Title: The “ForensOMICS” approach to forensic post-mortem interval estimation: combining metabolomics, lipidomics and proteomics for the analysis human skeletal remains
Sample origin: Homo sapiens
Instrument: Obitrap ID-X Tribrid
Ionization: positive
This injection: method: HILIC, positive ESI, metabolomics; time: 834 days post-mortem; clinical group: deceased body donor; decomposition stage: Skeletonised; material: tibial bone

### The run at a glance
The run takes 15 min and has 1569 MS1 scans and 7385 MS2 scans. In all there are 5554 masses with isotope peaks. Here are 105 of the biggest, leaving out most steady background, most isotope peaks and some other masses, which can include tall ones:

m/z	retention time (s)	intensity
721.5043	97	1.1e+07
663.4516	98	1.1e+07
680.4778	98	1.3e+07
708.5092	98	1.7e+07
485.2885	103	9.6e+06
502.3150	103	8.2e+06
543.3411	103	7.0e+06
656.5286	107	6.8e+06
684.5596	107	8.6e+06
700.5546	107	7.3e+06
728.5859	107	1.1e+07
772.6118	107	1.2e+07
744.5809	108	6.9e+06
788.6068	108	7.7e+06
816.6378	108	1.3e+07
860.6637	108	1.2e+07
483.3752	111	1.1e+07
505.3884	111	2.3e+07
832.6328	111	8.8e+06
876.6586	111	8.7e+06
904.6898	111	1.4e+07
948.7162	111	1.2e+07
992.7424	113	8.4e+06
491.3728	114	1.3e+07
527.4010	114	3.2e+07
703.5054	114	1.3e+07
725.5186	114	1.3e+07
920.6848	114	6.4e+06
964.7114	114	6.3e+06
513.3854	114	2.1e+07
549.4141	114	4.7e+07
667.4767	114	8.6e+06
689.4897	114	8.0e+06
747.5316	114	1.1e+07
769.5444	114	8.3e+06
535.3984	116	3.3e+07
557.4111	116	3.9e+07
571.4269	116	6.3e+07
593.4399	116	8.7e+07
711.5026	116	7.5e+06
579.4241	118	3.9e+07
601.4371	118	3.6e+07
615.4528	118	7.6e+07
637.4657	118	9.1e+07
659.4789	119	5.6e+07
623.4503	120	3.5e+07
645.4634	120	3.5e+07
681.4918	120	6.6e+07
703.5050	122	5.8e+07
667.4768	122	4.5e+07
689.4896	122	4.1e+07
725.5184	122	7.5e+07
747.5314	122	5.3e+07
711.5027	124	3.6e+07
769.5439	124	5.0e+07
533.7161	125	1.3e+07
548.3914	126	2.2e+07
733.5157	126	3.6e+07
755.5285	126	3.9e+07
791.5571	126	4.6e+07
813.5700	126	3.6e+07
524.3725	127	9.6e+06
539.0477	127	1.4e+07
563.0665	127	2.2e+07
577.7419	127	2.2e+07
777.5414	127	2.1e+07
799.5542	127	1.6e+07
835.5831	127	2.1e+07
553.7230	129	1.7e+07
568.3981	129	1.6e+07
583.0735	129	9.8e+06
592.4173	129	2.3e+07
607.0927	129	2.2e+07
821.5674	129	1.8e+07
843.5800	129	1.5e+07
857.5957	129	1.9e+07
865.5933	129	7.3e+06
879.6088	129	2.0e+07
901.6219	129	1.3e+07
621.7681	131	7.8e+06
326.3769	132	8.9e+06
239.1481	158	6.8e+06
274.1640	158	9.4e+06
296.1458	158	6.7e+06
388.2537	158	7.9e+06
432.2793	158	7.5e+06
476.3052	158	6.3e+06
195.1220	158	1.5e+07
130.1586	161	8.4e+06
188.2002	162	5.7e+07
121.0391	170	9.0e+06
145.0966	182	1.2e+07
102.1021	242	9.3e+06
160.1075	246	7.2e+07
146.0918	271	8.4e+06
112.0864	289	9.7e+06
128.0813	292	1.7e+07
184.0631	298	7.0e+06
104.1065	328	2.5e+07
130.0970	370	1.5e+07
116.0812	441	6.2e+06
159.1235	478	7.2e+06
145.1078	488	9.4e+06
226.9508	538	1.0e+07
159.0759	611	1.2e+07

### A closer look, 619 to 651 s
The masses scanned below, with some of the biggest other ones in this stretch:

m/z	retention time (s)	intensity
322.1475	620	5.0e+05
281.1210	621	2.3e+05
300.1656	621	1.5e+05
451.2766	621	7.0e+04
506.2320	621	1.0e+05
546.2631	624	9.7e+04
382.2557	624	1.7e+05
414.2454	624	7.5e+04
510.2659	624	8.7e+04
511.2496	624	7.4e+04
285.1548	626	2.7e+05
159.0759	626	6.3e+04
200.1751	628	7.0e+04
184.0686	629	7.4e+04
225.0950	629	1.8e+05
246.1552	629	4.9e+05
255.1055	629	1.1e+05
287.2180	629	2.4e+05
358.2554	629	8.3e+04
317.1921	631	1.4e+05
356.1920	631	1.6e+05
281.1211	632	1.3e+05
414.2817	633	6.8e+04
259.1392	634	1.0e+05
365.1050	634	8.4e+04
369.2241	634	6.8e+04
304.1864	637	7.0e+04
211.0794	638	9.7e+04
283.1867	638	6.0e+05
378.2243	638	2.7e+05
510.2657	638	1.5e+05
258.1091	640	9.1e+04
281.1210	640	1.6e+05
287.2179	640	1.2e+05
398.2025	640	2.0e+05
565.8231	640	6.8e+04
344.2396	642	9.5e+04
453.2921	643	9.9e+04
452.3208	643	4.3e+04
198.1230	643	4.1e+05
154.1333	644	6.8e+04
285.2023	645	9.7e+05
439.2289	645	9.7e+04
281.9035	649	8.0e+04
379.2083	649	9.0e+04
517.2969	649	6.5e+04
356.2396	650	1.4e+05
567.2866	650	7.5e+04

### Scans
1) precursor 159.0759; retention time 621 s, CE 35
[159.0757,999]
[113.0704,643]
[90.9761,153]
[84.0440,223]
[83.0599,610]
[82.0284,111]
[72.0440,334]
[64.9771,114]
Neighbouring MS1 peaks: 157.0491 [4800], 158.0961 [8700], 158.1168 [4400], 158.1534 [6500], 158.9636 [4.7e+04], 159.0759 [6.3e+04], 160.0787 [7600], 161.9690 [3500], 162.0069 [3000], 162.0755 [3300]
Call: C6H10N2O3, seen as [M+H]+; assigned to 5-hydroxyectoine, CC1=NC(C(=O)O)C(O)CN1. Estimated probability 0.90.
Peak assignments:
159.0757 = C6H11N2O3+ precursor
113.0704 = C5H9N2O+ (CH2O2 lost)
84.0440 = C4H6NO+ (C2H5NO2 lost)
83.0599 = C4H7N2+ (C2H4O3 lost)
82.0284 = C4H4NO+ (C2H7NO2 lost)
72.0440 = C3H6NO+ (C3H5NO2 lost)
Structure candidates for C6H10N2O3 [M+H]+, most likely first:
5-hydroxyectoine, CC1=NC(C(=O)O)C(O)CN1 (90%)
not listed (10%)

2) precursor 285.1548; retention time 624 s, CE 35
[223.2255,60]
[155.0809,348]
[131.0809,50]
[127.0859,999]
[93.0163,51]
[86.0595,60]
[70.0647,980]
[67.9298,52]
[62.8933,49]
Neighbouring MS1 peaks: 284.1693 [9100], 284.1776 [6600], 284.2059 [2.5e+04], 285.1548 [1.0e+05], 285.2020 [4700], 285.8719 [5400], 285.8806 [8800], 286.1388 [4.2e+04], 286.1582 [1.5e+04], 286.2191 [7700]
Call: Composition C12H21N4O4+; not identified further. May be an in-source fragment. Estimated probability 1.00.
Peak assignments:
155.0809 = C7H11N2O2+
131.0809 = C5H11N2O2+
127.0859 = C6H11N2O+
86.0595 = C4H8NO+
70.0647 = C4H8N+

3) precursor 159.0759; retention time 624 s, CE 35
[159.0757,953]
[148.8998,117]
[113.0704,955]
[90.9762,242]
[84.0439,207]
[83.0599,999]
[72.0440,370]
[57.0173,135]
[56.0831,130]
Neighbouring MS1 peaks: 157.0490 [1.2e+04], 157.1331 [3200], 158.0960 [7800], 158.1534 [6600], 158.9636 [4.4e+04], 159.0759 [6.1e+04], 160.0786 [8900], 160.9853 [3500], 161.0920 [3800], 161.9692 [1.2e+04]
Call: C6H11N2O3+; most likely C6H10N2O3 as [M+H]+. No structure assigned. Estimated probability 0.94.
Peak assignments:
159.0757 = C6H11N2O3+ precursor
113.0704 = C5H9N2O+ (CH2O2 lost)
84.0439 = C4H6NO+ (C2H5NO2 lost)
83.0599 = C4H7N2+ (C2H4O3 lost)
72.0440 = C3H6NO+ (C3H5NO2 lost)
Structure candidates for C6H10N2O3 [M+H]+, most likely first:
5-hydroxyectoine, CC1=NC(C(=O)O)C(O)CN1 (43%)
not listed (57%)

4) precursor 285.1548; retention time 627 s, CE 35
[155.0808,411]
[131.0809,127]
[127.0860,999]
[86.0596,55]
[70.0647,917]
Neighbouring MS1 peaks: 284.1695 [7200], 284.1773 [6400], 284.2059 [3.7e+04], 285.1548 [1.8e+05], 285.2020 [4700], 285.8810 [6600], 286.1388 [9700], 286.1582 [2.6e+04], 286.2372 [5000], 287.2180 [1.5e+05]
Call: Composition C12H21N4O4+; not identified further. May be an in-source fragment. Estimated probability 1.00.
Peak assignments:
155.0808 = C7H11N2O2+
131.0809 = C5H11N2O2+
127.0860 = C6H11N2O+
86.0596 = C4H8NO+
70.0647 = C4H8N+

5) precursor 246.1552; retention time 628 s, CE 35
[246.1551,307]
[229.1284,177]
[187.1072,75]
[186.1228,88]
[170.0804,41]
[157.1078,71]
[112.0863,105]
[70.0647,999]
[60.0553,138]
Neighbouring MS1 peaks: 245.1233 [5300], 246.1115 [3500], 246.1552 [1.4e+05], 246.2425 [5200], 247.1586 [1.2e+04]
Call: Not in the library, but it fragments like Arginine (N=C(N)NCCCC(N)C(=O)O) offset by +71.0371 = +C3H5NO. That gives C9H19N5O3 ([M+H]+). Treat the relationship as a lead only.
Peak assignments:
246.1551 = C9H20N5O3+ precursor
229.1284 = C9H17N4O3+ (NH3 lost)
187.1072 = C8H15N2O3+ (CH5N3 lost)
186.1228 = C8H16N3O2+ (CH4N2O lost)
157.1078 = C6H13N4O+ (C3H7NO2 lost)
112.0863 = C5H10N3+
70.0647 = C4H8N+

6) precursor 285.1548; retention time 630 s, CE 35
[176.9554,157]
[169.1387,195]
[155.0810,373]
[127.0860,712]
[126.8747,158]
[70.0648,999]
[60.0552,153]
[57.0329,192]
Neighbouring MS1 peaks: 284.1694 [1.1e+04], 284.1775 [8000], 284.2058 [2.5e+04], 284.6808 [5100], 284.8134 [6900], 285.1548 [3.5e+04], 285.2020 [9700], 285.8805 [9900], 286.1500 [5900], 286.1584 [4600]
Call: C12H21N4O4+; most likely C12H20N4O4 as [M+H]+. No structure assigned. Estimated probability 0.96.
Peak assignments:
155.0810 = C7H11N2O2+
127.0860 = C6H11N2O+
70.0648 = C4H8N+
57.0329 = C3H5O+
Structure candidates for C12H20N4O4 [M+H]+, most likely first:
NCC(=O)N1CCCC1C(=O)N1CC(O)CC1C(N)=O (in silico) (14%)
not listed (86%)

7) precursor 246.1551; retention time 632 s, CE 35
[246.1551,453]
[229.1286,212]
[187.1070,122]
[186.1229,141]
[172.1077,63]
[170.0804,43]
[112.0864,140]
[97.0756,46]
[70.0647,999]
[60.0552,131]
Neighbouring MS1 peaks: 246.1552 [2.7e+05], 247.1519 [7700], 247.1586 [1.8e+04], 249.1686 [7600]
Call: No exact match. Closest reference: Arginine, N=C(N)NCCCC(N)C(=O)O ([M+H]+ 175.1190), shifted by +71.0371 (+C3H5NO). Formula C9H19N5O3, [M+H]+. Treat the relationship as a lead only.
Peak assignments:
246.1551 = C9H20N5O3+ precursor
229.1286 = C9H17N4O3+ (NH3 lost)
187.1070 = C8H15N2O3+ (CH5N3 lost)
186.1229 = C8H16N3O2+ (CH4N2O lost)
112.0864 = C5H10N3+
97.0756 = C5H9N2+
70.0647 = C4H8N+

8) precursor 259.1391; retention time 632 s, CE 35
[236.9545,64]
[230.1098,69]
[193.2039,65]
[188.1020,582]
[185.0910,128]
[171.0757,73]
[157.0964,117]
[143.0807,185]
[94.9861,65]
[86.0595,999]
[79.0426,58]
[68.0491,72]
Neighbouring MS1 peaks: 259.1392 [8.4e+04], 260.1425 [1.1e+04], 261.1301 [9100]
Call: C10H19N4O4+; most likely C10H18N4O4 as [M+H]+. No structure assigned. Estimated probability 0.99.
Peak assignments:
188.1020 = C7H14N3O3+ (C3H5NO lost)
185.0910 = C8H13N2O3+ (C2H6N2O lost)
171.0757 = C7H11N2O3+ (C3H8N2O lost)
157.0964 = C7H13N2O2+
143.0807 = C6H11N2O2+
86.0595 = C4H8NO+
68.0491 = C4H6N+
Structure candidates for C10H18N4O4 [M+H]+, most likely first:
CC(N)C(=O)N1CC(O)CC1C(=O)NCC(N)=O (in silico) (23%)
not listed (77%)

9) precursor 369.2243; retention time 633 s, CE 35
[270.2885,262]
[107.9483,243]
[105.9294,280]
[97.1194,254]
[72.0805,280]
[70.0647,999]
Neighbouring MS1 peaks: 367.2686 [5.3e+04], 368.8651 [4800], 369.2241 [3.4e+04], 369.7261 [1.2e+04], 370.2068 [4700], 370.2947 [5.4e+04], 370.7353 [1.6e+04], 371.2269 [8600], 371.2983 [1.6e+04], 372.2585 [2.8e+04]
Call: Formula: undetermined. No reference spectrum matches.

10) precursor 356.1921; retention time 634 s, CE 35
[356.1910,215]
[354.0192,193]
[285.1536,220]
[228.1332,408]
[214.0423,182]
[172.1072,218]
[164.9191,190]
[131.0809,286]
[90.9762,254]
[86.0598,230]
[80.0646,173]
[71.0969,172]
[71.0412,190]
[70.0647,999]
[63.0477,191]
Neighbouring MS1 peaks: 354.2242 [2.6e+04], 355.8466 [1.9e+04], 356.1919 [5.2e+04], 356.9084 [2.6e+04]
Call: C15H26N5O5+; most likely C15H25N5O5 as [M+H]+. No structure assigned. Estimated probability 0.90.
Peak assignments:
356.1910 = C15H26N5O5+ precursor
285.1536 = C12H21N4O4+ (C3H5NO lost)
228.1332 = C10H18N3O3+
172.1072 = C7H14N3O2+
131.0809 = C5H11N2O2+
86.0598 = C4H8NO+
70.0647 = C4H8N+

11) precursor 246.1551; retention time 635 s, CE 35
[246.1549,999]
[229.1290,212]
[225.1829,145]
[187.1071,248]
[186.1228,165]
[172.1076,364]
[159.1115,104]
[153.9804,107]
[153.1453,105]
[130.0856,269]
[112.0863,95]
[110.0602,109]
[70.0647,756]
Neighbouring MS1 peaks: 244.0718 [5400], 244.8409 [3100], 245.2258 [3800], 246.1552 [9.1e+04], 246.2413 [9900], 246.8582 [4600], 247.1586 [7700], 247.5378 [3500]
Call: C9H20N5O3+; most likely C9H19N5O3 as [M+H]+. No structure assigned. Estimated probability 0.84.
Peak assignments:
246.1549 = C9H20N5O3+ precursor
229.1290 = C9H17N4O3+ (NH3 lost)
187.1071 = C8H15N2O3+ (CH5N3 lost)
186.1228 = C8H16N3O2+ (CH4N2O lost)
172.1076 = C7H14N3O2+ (C2H6N2O lost)
159.1115 = C7H15N2O2+ (C2H5N3O lost)
130.0856 = C6H12NO2+
112.0863 = C5H10N3+
110.0602 = C6H8NO+
70.0647 = C4H8N+

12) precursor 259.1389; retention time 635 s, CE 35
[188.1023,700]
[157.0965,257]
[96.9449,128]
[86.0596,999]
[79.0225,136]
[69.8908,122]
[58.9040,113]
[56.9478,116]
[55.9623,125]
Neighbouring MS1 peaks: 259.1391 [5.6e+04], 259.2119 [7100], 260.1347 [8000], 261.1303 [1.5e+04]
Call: C10H19N4O4+; most likely C10H18N4O4 as [M+H]+. No structure assigned. Estimated probability 0.95. Class: Carboxylic acids and derivatives.
Peak assignments:
188.1023 = C7H14N3O3+ (C3H5NO lost)
157.0965 = C7H13N2O2+
86.0596 = C4H8NO+
Structure candidates for C10H18N4O4 [M+H]+, most likely first:
CC(N)C(=O)N1CC(O)CC1C(=O)NCC(N)=O (in silico) (23%)
not listed (77%)

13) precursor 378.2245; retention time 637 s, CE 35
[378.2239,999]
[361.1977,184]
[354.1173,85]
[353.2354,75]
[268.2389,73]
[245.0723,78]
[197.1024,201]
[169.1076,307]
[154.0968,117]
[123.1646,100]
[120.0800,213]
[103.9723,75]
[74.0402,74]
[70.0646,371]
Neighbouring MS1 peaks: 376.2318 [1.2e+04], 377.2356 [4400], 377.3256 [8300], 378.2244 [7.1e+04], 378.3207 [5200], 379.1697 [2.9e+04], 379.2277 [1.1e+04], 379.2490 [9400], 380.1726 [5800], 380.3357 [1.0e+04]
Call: C17H28N7O3+; most likely C17H27N7O3 as [M+H]+. No structure assigned. Estimated probability 0.91.
Peak assignments:
378.2239 = C17H28N7O3+ precursor
361.1977 = C17H25N6O3+ (NH3 lost)
197.1024 = C8H13N4O2+
169.1076 = C7H13N4O+
154.0968 = C7H12N3O+
120.0800 = C8H10N+
70.0646 = C4H8N+
Structure candidates for C17H27N7O3 [M+H]+, most likely first:
N=C(N)NCCCC(N)C(=O)NCC(=O)NC(Cc1ccccc1)C(N)=O (in silico) (14%)
not listed (86%)

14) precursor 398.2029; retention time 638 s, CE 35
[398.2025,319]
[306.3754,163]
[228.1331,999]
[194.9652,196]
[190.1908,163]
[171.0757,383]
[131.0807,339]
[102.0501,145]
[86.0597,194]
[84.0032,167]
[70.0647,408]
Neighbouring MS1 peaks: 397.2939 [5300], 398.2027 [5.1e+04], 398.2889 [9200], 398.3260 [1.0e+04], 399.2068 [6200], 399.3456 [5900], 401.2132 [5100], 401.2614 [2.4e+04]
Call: C17H28N5O6+; most likely C17H27N5O6 as [M+H]+. No structure assigned. Estimated probability 0.94.
Peak assignments:
398.2025 = C17H28N5O6+ precursor
228.1331 = C10H18N3O3+
190.1908 = C9H24N3O+
171.0757 = C7H11N2O3+
131.0807 = C5H11N2O2+
86.0597 = C4H8NO+
70.0647 = C4H8N+

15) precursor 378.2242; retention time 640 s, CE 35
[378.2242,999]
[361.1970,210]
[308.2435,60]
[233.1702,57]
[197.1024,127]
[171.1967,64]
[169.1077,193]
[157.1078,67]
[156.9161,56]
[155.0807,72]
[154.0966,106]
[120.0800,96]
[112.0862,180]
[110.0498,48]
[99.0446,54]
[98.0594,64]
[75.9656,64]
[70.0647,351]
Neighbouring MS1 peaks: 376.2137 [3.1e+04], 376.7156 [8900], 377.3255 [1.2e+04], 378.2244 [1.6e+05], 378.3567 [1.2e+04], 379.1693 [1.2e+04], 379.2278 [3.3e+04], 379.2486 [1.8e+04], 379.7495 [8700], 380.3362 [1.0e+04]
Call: C17H28N7O3+; most likely C17H27N7O3 as [M+H]+. No structure assigned. Estimated probability 0.92.
Peak assignments:
378.2242 = C17H28N7O3+ precursor
361.1970 = C17H25N6O3+ (NH3 lost)
233.1702 = C8H21N6O2+
197.1024 = C8H13N4O2+
169.1077 = C7H13N4O+
157.1078 = C6H13N4O+
155.0807 = C7H11N2O2+
154.0966 = C7H12N3O+
120.0800 = C8H10N+
112.0862 = C5H10N3+
98.0594 = C5H8NO+
70.0647 = C4H8N+
Structure candidates for C17H27N7O3 [M+H]+, most likely first:
N=C(N)NCCCC(N)C(=O)NCC(=O)NC(Cc1ccccc1)C(N)=O (in silico) (14%)
not listed (86%)

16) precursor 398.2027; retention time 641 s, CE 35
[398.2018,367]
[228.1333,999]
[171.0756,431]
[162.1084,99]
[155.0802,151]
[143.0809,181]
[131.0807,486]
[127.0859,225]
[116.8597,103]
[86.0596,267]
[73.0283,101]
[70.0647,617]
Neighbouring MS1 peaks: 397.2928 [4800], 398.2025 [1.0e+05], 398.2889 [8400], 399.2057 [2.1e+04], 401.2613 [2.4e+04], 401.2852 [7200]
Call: C17H28N5O6+; most likely C17H27N5O6 as [M+H]+. No structure assigned. Estimated probability 0.97.
Peak assignments:
398.2018 = C17H28N5O6+ precursor
228.1333 = C10H18N3O3+
171.0756 = C7H11N2O3+
155.0802 = C7H11N2O2+
143.0809 = C6H11N2O2+
131.0807 = C5H11N2O2+
127.0859 = C6H11N2O+
86.0596 = C4H8NO+
73.0283 = C3H5O2+
70.0647 = C4H8N+

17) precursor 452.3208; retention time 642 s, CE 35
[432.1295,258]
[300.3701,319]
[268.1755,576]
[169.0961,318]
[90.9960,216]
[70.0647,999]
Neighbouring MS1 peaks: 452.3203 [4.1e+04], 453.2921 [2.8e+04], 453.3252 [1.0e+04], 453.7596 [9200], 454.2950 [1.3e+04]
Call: Formula: undetermined. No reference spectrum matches.

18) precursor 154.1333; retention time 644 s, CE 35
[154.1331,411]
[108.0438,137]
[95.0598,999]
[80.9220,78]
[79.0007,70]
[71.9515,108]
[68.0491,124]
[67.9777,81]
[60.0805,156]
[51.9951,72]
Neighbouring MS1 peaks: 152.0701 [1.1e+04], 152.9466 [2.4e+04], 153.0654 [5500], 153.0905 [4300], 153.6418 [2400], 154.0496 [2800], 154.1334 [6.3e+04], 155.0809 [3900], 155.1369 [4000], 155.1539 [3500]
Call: Composition C8H16N3+; not identified further. A better scan would help confirm this. Estimated probability 0.95.
Peak assignments:
154.1331 = C8H16N3+ precursor
95.0598 = C5H7N2+ (C3H9N lost)
68.0491 = C4H6N+ (C4H10N2 lost)
60.0805 = C3H10N+ (C5H6N2 lost)

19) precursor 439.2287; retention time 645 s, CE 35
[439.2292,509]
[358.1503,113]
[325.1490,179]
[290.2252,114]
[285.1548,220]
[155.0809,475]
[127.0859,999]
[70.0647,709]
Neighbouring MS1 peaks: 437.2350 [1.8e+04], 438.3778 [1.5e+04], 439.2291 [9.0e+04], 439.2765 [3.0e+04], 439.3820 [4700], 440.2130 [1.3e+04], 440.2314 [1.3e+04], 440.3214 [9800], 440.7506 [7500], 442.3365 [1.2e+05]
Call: Composition C19H31N6O6+; not identified further. Another ion of the same compound would help confirm this. Estimated probability 0.94.
Peak assignments:
439.2292 = C19H31N6O6+ precursor
325.1490 = C14H21N4O5+
285.1548 = C12H21N4O4+
155.0809 = C7H11N2O2+
127.0859 = C6H11N2O+
70.0647 = C4H8N+

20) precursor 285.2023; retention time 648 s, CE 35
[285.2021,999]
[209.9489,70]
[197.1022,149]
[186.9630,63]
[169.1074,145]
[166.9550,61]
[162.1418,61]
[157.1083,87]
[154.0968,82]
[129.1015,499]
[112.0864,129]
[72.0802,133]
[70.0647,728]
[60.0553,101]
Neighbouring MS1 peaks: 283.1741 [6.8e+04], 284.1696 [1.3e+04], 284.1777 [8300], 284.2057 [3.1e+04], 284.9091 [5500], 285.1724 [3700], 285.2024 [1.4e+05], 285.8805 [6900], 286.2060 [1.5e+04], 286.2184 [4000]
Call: C12H25N6O2+; most likely C12H24N6O2 as [M+H]+. No structure assigned. Estimated probability 0.98. Class: Carboxylic acids and derivatives.
Peak assignments:
285.2021 = C12H25N6O2+ precursor
197.1022 = C8H13N4O2+ (C4H12N2 lost)
169.1074 = C7H13N4O+
157.1083 = C6H13N4O+
154.0968 = C7H12N3O+
129.1015 = C6H13N2O+
112.0864 = C5H10N3+
72.0802 = C4H10N+
70.0647 = C4H8N+
Structure candidates for C12H24N6O2 [M+H]+, most likely first:
NC(N)=NCCCC(N)C(=O)NCC(=O)N1CCCC1 (in silico) (22%)
not listed (78%)

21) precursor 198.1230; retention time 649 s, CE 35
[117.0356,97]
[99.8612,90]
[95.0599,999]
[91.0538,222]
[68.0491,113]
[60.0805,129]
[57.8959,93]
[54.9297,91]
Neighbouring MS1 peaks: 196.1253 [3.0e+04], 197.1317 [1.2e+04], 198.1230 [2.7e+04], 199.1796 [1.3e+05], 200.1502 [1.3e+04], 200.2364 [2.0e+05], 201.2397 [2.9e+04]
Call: [M+H]+ of C9H15N3O2; best candidate, uncertain: Hercynine, C[N+](C)(C)C(Cc1cnc[nH]1)C(=O)[O-]. Estimated probability 0.62.
Peak assignments:
95.0599 = C5H7N2+
91.0538 = C7H7+
68.0491 = C4H6N+
60.0805 = C3H10N+
Structure candidates for C9H15N3O2 [M+H]+, most likely first:
Hercynine, C[N+](C)(C)C(Cc1cnc[nH]1)C(=O)[O-] (62%)
not listed (38%)

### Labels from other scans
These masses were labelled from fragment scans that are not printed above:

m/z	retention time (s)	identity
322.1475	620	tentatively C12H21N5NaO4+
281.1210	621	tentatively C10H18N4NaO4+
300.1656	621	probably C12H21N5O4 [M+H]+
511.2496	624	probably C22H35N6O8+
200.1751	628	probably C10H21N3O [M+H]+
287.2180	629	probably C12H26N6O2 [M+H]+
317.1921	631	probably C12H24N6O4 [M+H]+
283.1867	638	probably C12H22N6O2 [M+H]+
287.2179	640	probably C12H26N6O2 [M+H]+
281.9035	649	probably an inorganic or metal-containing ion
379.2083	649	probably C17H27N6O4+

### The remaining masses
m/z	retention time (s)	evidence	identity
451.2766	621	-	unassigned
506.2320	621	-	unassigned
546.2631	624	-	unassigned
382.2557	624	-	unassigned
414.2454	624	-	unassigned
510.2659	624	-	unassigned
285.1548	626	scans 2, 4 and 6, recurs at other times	probably C12H20N4O4 [M+H]+ (perhaps background, or a peak's tail)
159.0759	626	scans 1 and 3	5-hydroxyectoine, C6H10N2O3 [M+H]+
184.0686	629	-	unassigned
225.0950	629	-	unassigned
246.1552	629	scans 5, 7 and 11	probably C9H19N5O3 [M+H]+
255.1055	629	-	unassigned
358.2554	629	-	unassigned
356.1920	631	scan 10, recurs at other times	probably C15H25N5O5 [M+H]+ (perhaps background, or a peak's tail)
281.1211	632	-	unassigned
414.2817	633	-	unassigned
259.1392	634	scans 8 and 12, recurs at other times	probably C10H18N4O4 [M+H]+ (perhaps background, or a peak's tail)
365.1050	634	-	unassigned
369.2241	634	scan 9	unassigned
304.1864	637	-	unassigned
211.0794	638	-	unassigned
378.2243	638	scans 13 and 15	probably C17H27N7O3 [M+H]+
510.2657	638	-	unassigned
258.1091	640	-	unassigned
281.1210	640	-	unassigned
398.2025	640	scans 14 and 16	probably C17H27N5O6 [M+H]+
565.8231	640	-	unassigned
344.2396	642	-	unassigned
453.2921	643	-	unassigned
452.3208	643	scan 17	unassigned
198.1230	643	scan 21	tentatively Hercynine, C9H15N3O2 [M+H]+
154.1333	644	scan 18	probably C8H16N3+
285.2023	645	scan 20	probably C12H24N6O2 [M+H]+
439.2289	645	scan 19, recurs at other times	probably C19H31N6O6+ (perhaps background, or a peak's tail)
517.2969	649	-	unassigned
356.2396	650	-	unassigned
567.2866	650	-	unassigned